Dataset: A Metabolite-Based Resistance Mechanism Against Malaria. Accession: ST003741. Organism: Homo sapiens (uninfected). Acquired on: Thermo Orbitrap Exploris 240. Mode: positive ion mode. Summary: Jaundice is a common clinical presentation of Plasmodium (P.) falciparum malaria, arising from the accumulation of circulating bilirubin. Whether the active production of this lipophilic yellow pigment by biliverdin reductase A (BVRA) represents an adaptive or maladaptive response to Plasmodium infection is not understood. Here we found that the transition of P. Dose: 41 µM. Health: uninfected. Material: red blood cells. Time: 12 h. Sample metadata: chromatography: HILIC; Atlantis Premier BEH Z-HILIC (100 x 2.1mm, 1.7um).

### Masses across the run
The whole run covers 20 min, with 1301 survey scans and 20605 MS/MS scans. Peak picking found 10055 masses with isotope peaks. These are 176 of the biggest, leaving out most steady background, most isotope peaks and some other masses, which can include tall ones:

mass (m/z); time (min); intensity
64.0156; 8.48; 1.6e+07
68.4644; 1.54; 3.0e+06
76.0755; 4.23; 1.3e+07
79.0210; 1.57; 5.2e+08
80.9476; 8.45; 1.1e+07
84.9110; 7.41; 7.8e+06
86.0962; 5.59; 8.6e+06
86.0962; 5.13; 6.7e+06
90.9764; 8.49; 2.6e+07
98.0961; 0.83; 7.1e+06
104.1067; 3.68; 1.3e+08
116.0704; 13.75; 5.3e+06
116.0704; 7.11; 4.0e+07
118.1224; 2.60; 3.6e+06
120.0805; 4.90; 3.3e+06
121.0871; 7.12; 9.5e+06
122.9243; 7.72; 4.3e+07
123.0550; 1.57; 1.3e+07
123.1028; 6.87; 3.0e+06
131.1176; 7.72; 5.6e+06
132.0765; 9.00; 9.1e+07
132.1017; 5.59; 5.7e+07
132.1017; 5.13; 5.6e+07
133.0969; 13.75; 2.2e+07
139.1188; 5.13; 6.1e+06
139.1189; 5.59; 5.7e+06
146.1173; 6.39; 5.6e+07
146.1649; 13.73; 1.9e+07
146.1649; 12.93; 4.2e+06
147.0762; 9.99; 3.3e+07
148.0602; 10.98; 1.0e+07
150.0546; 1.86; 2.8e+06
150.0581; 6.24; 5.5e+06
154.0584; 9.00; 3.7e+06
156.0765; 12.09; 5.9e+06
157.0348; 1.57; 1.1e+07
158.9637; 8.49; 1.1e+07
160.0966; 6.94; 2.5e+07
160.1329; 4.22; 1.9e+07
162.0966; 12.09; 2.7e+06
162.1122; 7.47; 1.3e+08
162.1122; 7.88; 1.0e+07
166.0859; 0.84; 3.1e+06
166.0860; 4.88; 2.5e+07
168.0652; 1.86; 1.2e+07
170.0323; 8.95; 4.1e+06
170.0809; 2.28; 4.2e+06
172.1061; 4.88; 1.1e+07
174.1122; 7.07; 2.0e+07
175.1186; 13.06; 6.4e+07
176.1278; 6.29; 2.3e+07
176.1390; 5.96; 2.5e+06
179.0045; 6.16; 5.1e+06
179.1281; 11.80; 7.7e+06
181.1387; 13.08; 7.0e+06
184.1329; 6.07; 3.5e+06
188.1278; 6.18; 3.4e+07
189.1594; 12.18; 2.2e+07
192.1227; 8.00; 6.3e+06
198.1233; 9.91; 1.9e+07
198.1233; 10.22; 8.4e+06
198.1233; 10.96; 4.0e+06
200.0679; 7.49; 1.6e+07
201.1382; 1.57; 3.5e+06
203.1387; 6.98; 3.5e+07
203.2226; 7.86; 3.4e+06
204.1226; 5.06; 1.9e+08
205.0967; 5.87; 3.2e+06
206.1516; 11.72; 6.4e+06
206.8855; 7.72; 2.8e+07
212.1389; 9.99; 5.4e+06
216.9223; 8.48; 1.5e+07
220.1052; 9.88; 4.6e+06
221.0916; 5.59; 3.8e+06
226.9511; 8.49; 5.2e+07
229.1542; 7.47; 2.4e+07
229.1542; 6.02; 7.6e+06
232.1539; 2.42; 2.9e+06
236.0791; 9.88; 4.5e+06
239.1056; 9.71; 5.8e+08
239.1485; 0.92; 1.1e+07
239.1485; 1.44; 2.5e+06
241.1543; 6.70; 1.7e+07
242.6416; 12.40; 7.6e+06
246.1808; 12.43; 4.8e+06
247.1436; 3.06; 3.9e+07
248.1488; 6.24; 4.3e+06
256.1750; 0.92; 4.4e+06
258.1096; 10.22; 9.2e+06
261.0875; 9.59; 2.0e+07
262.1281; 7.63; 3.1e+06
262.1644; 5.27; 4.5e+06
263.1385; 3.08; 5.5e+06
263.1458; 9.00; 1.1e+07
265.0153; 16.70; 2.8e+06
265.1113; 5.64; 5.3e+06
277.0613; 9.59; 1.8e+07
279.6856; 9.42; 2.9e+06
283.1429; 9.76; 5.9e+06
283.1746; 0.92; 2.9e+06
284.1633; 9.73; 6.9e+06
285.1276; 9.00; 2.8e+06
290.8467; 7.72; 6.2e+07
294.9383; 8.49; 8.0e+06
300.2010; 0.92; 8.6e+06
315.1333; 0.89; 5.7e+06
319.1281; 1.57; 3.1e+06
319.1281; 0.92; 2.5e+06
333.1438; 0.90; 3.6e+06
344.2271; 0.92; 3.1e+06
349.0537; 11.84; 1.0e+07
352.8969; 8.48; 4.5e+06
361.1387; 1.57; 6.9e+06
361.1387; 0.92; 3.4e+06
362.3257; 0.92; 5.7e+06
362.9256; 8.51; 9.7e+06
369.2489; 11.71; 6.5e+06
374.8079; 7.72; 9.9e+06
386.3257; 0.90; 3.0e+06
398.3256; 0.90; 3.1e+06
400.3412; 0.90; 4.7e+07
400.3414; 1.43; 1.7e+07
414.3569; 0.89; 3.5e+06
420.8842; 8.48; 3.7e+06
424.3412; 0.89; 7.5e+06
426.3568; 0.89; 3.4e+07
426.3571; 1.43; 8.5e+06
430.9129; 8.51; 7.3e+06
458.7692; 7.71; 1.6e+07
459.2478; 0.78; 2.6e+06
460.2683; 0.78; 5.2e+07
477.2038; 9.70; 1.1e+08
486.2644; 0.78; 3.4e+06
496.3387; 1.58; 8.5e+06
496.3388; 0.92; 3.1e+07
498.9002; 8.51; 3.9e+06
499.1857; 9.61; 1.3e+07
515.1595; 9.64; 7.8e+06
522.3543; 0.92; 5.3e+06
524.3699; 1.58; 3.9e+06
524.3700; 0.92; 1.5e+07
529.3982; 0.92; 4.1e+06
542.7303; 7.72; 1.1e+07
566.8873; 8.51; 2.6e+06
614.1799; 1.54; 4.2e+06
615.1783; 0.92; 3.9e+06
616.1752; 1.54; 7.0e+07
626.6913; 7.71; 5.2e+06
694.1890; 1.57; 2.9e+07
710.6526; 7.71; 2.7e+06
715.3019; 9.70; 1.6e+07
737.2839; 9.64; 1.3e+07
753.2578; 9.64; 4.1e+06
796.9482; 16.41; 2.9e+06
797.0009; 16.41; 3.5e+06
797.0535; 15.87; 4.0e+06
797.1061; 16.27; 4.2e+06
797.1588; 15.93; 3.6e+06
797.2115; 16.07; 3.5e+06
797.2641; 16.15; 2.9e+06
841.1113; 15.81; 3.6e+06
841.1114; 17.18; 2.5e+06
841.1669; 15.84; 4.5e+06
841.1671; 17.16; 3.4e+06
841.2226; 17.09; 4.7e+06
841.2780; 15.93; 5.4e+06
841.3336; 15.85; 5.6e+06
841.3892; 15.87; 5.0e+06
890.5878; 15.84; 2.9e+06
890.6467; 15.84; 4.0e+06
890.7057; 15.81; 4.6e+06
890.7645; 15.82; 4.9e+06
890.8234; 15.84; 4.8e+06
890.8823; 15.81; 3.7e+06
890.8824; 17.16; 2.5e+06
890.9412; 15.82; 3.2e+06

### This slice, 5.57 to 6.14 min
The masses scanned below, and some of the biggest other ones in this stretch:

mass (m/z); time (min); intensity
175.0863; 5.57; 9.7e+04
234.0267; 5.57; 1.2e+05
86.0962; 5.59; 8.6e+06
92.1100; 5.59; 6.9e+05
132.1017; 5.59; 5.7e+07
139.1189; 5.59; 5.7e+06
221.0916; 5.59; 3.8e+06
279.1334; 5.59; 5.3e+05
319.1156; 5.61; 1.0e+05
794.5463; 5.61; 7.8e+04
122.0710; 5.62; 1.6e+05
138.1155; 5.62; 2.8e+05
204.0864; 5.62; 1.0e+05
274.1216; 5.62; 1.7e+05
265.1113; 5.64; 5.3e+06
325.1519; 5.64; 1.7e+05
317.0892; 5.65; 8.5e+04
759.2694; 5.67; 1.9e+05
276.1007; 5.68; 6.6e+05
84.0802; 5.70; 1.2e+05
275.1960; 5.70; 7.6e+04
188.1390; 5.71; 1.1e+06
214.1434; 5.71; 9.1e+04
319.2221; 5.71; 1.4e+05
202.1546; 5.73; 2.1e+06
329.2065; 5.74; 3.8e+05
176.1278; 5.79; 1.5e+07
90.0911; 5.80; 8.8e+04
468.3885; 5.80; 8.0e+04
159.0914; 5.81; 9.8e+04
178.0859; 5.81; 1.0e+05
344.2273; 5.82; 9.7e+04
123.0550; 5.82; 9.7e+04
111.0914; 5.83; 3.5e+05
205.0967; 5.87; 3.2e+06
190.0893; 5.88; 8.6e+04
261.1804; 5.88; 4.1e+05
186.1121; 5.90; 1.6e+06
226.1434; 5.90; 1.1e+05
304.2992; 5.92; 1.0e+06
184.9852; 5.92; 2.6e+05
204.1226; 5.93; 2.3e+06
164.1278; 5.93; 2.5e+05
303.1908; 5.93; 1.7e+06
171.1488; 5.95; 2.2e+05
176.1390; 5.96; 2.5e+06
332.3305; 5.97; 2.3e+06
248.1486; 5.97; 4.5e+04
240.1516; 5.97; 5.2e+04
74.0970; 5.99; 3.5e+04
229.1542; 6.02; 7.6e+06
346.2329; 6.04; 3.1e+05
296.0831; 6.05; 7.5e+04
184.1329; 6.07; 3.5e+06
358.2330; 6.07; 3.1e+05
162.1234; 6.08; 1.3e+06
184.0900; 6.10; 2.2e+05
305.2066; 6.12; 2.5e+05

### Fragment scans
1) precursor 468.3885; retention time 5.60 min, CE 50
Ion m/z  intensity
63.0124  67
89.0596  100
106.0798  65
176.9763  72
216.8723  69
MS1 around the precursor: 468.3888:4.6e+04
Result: Tentative composition C24H54NO7+. Some main peaks are unassigned, so the spectrum may be mixed.

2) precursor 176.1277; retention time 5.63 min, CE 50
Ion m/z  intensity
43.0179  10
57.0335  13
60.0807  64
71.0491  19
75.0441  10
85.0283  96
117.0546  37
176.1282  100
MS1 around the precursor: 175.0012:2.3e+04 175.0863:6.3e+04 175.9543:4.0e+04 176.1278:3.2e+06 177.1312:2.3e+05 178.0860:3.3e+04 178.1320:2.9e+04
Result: Ion formula C8H18NO3+; adduct and structure open. Confidence 1.00.
Fragment ions:
  43.0179 C2H3O+ (C6H15NO2 lost)
  57.0335 C3H5O+ (C5H13NO2 lost)
  60.0807 C3H10N+ (C5H8O3 lost)
  71.0491 C4H7O+ (C4H11NO2 lost)
  75.0441 C3H7O2+ (C5H11NO lost)
  85.0283 C4H5O2+
  117.0546 C5H9O3+ (C3H9N lost)
  176.1282 C8H18NO3+ precursor

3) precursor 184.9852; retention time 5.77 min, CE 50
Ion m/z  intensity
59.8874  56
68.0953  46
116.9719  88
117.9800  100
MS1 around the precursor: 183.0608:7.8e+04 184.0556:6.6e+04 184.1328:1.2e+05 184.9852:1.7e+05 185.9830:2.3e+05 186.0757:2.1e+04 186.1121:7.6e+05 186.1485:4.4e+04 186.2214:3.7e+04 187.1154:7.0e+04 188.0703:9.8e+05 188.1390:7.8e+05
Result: Likely inorganic or metal-containing ion. Confidence 0.65.

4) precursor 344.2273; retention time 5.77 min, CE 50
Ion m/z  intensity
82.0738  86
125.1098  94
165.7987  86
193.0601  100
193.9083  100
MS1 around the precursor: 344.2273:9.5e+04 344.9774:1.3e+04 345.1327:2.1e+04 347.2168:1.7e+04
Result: Tentative composition C14H34NO8+. A better scan would help confirm this. Some main peaks are unassigned, so the spectrum may be mixed.

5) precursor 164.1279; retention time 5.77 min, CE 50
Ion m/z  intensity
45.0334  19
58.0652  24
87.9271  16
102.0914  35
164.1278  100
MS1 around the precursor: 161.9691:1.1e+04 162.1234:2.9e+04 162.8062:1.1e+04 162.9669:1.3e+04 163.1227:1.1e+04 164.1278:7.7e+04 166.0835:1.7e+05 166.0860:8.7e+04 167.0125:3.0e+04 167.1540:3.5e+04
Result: C7H18NO3+; most likely C7H17NO3 as [M+H]+. No structure assigned. Confidence 0.87.
Structure candidates for C7H17NO3 [M+H]+, most likely first:
  2-[2-(2-hydroxyethoxy)ethyl-methylamino]ethanol, CN(CCO)CCOCCO, p=0.10
  none of these, p=0.90
Fragment ions:
  45.0334 C2H5O+ (C5H13NO2 lost)
  58.0652 C3H8N+ (C4H10O3 lost)
  102.0914 C5H12NO+ (C2H6O2 lost)
  164.1278 C7H18NO3+ precursor

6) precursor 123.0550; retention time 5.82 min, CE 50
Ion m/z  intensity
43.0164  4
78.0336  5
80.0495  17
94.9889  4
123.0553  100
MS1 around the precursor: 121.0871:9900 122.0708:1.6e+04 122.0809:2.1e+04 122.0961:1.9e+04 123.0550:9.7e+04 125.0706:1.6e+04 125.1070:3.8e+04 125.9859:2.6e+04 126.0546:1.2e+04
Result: C6H7N2O+; most likely C6H6N2O as [M+H]+. No structure assigned. Confidence 0.95.
Structure candidates for C6H6N2O [M+H]+, most likely first:
  Nicotinamide, NC(=O)c1cccnc1, p=0.48
  Isonicotinamide, NC(=O)c1ccncc1, p=0.09
  none of these, p=0.43
Fragment ions:
  78.0336 C5H4N+ (CH3NO lost)
  80.0495 C5H6N+ (HNCO lost)
  123.0553 C6H7N2O+ precursor

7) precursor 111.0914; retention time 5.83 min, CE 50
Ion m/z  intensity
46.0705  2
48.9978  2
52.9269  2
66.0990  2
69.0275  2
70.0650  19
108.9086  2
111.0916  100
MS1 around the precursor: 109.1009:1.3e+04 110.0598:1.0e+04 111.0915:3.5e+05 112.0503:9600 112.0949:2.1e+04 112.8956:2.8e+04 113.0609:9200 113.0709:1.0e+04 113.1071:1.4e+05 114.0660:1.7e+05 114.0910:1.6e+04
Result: Ion formula C6H11N2+; adduct and structure open. Confidence 0.96.
Fragment ions:
  70.0650 C4H8N+ (C2H3N lost)
  111.0916 C6H11N2+ precursor

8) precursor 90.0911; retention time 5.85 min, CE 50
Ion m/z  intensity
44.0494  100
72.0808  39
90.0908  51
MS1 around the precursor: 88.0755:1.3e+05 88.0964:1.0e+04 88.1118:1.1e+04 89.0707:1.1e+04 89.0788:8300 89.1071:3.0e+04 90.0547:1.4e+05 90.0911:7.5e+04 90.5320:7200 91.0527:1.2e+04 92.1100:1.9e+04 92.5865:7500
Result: C4H12NO+; most likely C4H11NO as [M+H]+. No structure assigned. Confidence 0.99.
Structure candidates for C4H11NO [M+H]+, most likely first:
  Dimethylethanolamine, CN(C)CCO, p=0.38
  2-(ethylamino)ethanol, CCNCCO, p=0.12
  3-(methylamino)propan-1-ol, CNCCCO, p=0.04
  none of these, p=0.46
Fragment ions:
  44.0494 C2H6N+ (C2H6O lost)
  72.0808 C4H10N+ (H2O lost)
  90.0908 C4H12NO+ precursor

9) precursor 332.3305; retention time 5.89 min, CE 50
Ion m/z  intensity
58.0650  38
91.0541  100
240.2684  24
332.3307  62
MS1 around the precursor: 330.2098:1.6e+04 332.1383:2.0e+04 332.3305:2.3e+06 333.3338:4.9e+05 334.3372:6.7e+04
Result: [M]+ of C23H42N: Benzyl-dimethyl-tetradecylammonium, CCCCCCCCCCCCCC[N+](C)(C)Cc1ccccc1, or an isomer much like it. Confidence 0.97.
Fragment ions:
  58.0650 C3H8N+
  91.0541 C7H7+
  240.2684 C16H34N+ (C7H8 lost)
  332.3307 C23H42N+ precursor

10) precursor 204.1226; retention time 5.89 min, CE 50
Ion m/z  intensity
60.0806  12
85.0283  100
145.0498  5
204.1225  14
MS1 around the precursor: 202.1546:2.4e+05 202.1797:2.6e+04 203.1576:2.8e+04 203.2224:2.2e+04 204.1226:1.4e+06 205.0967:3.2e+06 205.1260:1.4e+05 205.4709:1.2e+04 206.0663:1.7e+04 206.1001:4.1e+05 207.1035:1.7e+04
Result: Ion formula C9H18NO4+; adduct and structure open. Confidence 1.00. Class: Carboxylic acids and derivatives.
Fragment ions:
  60.0806 C3H10N+ (C6H8O4 lost)
  85.0283 C4H5O2+ (C5H13NO2 lost)
  145.0498 C6H9O4+ (C3H9N lost)
  204.1225 C9H18NO4+ precursor

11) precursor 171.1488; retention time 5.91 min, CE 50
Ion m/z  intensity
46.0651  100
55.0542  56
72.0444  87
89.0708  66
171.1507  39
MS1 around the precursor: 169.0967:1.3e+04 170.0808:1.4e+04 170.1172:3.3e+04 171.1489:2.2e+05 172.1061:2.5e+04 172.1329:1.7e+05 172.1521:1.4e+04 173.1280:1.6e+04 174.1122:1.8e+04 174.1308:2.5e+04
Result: C9H19N2O+; most likely C9H18N2O as [M+H]+. No structure assigned. Confidence 0.99.
Structure candidates for C9H18N2O [M+H]+, most likely first:
  3-Cyclohexyl-1,1-dimethylurea, CN(C)C(=O)NC1CCCCC1, p=0.31
  none of these, p=0.69
Fragment ions:
  46.0651 C2H8N+ (C7H11NO lost)
  55.0542 C4H7+ (C5H12N2O lost)
  72.0444 C3H6NO+ (C6H13N lost)
  89.0708 C3H9N2O+ (C6H10 lost)
  171.1507 C9H19N2O+ precursor

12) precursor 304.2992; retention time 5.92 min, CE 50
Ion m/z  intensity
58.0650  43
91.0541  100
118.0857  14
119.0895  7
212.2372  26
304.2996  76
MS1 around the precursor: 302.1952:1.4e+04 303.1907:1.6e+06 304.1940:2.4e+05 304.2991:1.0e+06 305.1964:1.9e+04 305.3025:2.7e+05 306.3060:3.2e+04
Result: [M]+ of C21H38N: Benzododecinium, CCCCCCCCCCCC[N+](C)(C)Cc1ccccc1, or an isomer much like it. Confidence 0.96.
Fragment ions:
  58.0650 C3H8N+
  91.0541 C7H7+
  212.2372 C14H30N+ (C7H8 lost)
  304.2996 C21H38N+ precursor

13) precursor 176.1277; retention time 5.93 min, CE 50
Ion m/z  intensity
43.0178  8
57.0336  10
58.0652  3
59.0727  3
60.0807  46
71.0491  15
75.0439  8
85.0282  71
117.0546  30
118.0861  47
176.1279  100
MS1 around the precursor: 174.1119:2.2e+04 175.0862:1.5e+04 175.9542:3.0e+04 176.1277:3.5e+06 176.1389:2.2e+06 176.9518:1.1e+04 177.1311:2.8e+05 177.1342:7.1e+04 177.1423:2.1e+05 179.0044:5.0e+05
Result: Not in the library, but it fragments like Carnitine (C[N+](C)(C)CC(O)CC(=O)[O-]) offset by +14.0157 = +CH2. Formula C8H17NO3, [M+H]+. The formula is firmer than the structure.
Fragment ions:
  43.0178 C2H3O+ (C6H15NO2 lost)
  57.0336 C3H5O+ (C5H13NO2 lost)
  58.0652 C3H8N+ (C5H10O3 lost)
  60.0807 C3H10N+ (C5H8O3 lost)
  71.0491 C4H7O+ (C4H11NO2 lost)
  75.0439 C3H7O2+ (C5H11NO lost)
  85.0282 C4H5O2+
  117.0546 C5H9O3+ (C3H9N lost)
  176.1279 C8H18NO3+ precursor

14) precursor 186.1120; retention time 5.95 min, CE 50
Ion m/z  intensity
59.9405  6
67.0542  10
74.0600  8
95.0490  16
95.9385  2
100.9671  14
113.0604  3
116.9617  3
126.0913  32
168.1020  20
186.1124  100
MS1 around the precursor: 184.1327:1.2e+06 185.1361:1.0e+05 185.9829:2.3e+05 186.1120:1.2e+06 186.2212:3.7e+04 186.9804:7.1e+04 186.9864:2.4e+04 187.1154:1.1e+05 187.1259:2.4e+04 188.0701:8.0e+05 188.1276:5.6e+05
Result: Ion formula C9H16NO3+; adduct and structure open. Confidence 1.00.
Fragment ions:
  67.0542 C5H7+ (C4H9NO3 lost)
  74.0600 C3H8NO+ (C6H8O2 lost)
  95.0490 C6H7O+ (C3H9NO2 lost)
  113.0604 C6H9O2+ (C3H7NO lost)
  126.0913 C7H12NO+ (C2H4O2 lost)
  168.1020 C9H14NO2+ (H2O lost)
  186.1124 C9H16NO3+ precursor

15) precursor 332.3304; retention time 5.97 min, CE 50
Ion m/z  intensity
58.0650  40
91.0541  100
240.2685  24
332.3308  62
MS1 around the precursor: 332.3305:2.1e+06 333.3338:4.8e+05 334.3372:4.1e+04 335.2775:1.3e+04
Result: [M]+ of C23H42N: Benzyl-dimethyl-tetradecylammonium, CCCCCCCCCCCCCC[N+](C)(C)Cc1ccccc1, or an isomer much like it. Confidence 0.97. Class: Benzene and substituted derivatives.
Fragment ions:
  58.0650 C3H8N+
  91.0541 C7H7+
  240.2685 C16H34N+ (C7H8 lost)
  332.3308 C23H42N+ precursor

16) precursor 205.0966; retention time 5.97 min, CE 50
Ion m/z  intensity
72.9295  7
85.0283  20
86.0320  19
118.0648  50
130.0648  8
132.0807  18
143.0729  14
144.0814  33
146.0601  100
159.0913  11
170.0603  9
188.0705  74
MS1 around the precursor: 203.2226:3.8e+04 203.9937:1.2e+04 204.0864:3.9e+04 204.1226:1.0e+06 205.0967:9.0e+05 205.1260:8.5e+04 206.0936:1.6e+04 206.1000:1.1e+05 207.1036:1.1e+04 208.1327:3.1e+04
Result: Neutral formula C11H12N2O2 ([M+H]+); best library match Tryptophan, SMILES c1cccc2c(CC(N)C(=O)O)c[nH]c12.
Fragment ions:
  118.0648 C8H8N+ from *c1c[nH]c2ccccc12
  130.0648 C9H8N+ indolylmethyl (quinolinium)
  132.0807 C9H10N+ from *Cc1c[nH]c2ccccc12
  143.0729 C10H9N+•
  144.0814 C10H10N+ (CH3NO2 lost)
  146.0601 C9H8NO+ (C2H5NO lost)
  159.0913 C10H11N2+ tryptophan immonium
  170.0603 C11H8NO+ (H2O + NH3 lost)
  188.0705 C11H10NO2+ (NH3 lost)

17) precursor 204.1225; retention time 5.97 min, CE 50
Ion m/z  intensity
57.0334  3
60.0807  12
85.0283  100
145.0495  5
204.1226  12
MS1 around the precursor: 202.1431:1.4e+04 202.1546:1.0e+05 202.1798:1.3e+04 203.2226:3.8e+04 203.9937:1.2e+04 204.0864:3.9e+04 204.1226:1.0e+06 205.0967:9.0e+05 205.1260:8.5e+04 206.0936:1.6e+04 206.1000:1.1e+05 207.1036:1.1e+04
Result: Acetylcarnitine, C9H17NO4, [M+H]+, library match (level 2). SMILES CC(=O)OC(CC(=O)[O-])C[N+](C)(C)C Lipid shorthand: CAR 2:0.
Fragment ions:
  57.0334 C3H5O+ (C6H13NO3 lost)
  60.0807 C3H10N+ protonated trimethylamine
  85.0283 C4H5O2+ acylcarnitine marker
  145.0495 C6H9O4+ (C3H9N lost)
  204.1226 C9H18NO4+ precursor

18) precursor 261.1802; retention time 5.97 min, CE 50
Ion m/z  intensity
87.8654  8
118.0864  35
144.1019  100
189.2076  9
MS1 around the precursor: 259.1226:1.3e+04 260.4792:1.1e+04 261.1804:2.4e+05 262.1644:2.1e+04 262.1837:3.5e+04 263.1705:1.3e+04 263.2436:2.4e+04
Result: Ion formula C12H25N2O4+; adduct and structure open. Confidence 0.95.
Fragment ions:
  118.0864 C5H12NO2+ (C7H13NO2 lost)
  144.1019 C7H14NO2+ (C5H11NO2 lost)

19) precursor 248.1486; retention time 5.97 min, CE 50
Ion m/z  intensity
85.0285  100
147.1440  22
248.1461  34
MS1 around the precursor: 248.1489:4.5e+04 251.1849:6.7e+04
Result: Ion formula C11H22NO5+; adduct and structure open. A better scan would help confirm this. Confidence 0.97.
Fragment ions:
  85.0285 C4H5O2+ (C7H17NO3 lost)
  248.1461 C11H22NO5+ precursor

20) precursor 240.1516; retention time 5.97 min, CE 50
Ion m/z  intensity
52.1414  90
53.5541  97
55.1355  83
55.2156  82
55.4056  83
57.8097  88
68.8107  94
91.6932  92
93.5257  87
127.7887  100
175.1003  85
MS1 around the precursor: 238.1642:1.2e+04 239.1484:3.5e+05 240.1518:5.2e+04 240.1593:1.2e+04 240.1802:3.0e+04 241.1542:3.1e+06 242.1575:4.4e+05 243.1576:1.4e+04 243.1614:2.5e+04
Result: Tentative composition C10H23O6+. The selected precursor is its M+1 isotope peak.

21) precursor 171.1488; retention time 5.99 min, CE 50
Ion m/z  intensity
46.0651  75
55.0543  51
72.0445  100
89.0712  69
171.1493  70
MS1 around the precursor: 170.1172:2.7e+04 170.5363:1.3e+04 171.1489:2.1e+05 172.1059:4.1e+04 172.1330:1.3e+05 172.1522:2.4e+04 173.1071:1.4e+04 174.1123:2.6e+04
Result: C9H18N2O, seen as [M+H]+; assigned to 3-Cyclohexyl-1,1-dimethylurea, CN(C)C(=O)NC1CCCCC1. Confidence 0.92.
Structure candidates for C9H18N2O [M+H]+, most likely first:
  3-Cyclohexyl-1,1-dimethylurea, CN(C)C(=O)NC1CCCCC1, p=0.92
  none of these, p=0.08
Fragment ions:
  46.0651 C2H8N+ (C7H11NO lost)
  55.0543 C4H7+ (C5H12N2O lost)
  72.0445 C3H6NO+ (C6H13N lost)
  89.0712 C3H9N2O+ (C6H10 lost)
  171.1493 C9H19N2O+ precursor

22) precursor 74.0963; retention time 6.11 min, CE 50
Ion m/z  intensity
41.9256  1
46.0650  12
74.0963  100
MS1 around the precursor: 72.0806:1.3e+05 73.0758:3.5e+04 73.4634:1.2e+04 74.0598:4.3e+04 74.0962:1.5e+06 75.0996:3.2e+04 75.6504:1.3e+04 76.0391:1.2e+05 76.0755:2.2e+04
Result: Ion formula C4H12N+; adduct and structure open. A better scan would help confirm this. Confidence 0.98.
Fragment ions:
  46.0650 C2H8N+ (C2H4 lost)
  74.0963 C4H12N+ precursor

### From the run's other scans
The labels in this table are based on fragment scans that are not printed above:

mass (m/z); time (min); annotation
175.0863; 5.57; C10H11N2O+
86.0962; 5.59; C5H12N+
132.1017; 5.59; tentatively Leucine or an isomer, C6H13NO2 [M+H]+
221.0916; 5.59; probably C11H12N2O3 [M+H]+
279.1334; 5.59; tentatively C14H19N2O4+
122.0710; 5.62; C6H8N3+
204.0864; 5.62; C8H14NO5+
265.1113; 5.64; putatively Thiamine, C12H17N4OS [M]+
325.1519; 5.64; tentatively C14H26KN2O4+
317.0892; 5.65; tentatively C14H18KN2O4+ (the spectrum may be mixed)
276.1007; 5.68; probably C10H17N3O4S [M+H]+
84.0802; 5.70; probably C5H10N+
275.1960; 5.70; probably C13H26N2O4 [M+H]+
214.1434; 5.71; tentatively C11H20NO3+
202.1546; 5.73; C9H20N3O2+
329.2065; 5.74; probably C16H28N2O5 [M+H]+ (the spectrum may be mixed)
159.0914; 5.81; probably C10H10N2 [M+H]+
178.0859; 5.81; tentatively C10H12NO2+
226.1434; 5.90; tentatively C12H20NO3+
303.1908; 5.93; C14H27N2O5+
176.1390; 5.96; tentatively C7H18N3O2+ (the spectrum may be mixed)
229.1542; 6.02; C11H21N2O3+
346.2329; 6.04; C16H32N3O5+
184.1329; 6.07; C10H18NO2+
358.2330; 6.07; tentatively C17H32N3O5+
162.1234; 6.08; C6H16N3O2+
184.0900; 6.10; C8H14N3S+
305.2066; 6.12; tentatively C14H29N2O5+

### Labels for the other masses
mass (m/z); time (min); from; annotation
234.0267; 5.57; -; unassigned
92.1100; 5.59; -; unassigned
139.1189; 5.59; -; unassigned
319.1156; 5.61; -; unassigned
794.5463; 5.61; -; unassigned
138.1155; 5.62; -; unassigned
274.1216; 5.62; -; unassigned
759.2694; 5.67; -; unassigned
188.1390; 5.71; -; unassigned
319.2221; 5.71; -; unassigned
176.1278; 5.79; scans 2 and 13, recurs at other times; probably C8H17NO3 [M+H]+ (perhaps background, or a peak's tail)
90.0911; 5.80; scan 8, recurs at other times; probably C4H11NO [M+H]+ (perhaps background, or a peak's tail)
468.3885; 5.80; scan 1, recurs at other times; tentatively C24H54NO7+ (the spectrum may be mixed) (perhaps background, or a peak's tail)
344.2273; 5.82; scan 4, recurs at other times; tentatively C14H34NO8+ (the spectrum may be mixed) (perhaps background, or a peak's tail)
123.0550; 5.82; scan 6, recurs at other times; probably C6H6N2O [M+H]+ (perhaps background, or a peak's tail)
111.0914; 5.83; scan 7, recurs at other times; C6H11N2+ (perhaps background, or a peak's tail)
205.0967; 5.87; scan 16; putatively Tryptophan, C11H12N2O2 [M+H]+
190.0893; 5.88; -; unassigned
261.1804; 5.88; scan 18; C12H25N2O4+
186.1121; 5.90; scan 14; C9H16NO3+
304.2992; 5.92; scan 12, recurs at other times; Benzododecinium or an isomer, C21H38N [M]+, usually a lab contaminant (perhaps background, or a peak's tail)
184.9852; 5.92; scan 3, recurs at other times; probably an inorganic or metal-containing ion (perhaps background, or a peak's tail)
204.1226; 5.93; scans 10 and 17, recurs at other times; putatively Acetylcarnitine, C9H17NO4 [M+H]+ (perhaps background, or a peak's tail)
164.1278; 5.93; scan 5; probably C7H17NO3 [M+H]+
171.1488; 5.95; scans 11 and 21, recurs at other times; 3-Cyclohexyl-1,1-dimethylurea, C9H18N2O [M+H]+ (perhaps background, or a peak's tail)
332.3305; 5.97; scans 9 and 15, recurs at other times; Benzyl-dimethyl-tetradecylammonium or an isomer, C23H42N [M]+, usually a lab contaminant (perhaps background, or a peak's tail)
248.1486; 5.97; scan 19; probably C11H22NO5+
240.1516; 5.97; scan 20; perhaps an isotope peak of C10H23O6+
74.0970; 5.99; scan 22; probably C4H12N+
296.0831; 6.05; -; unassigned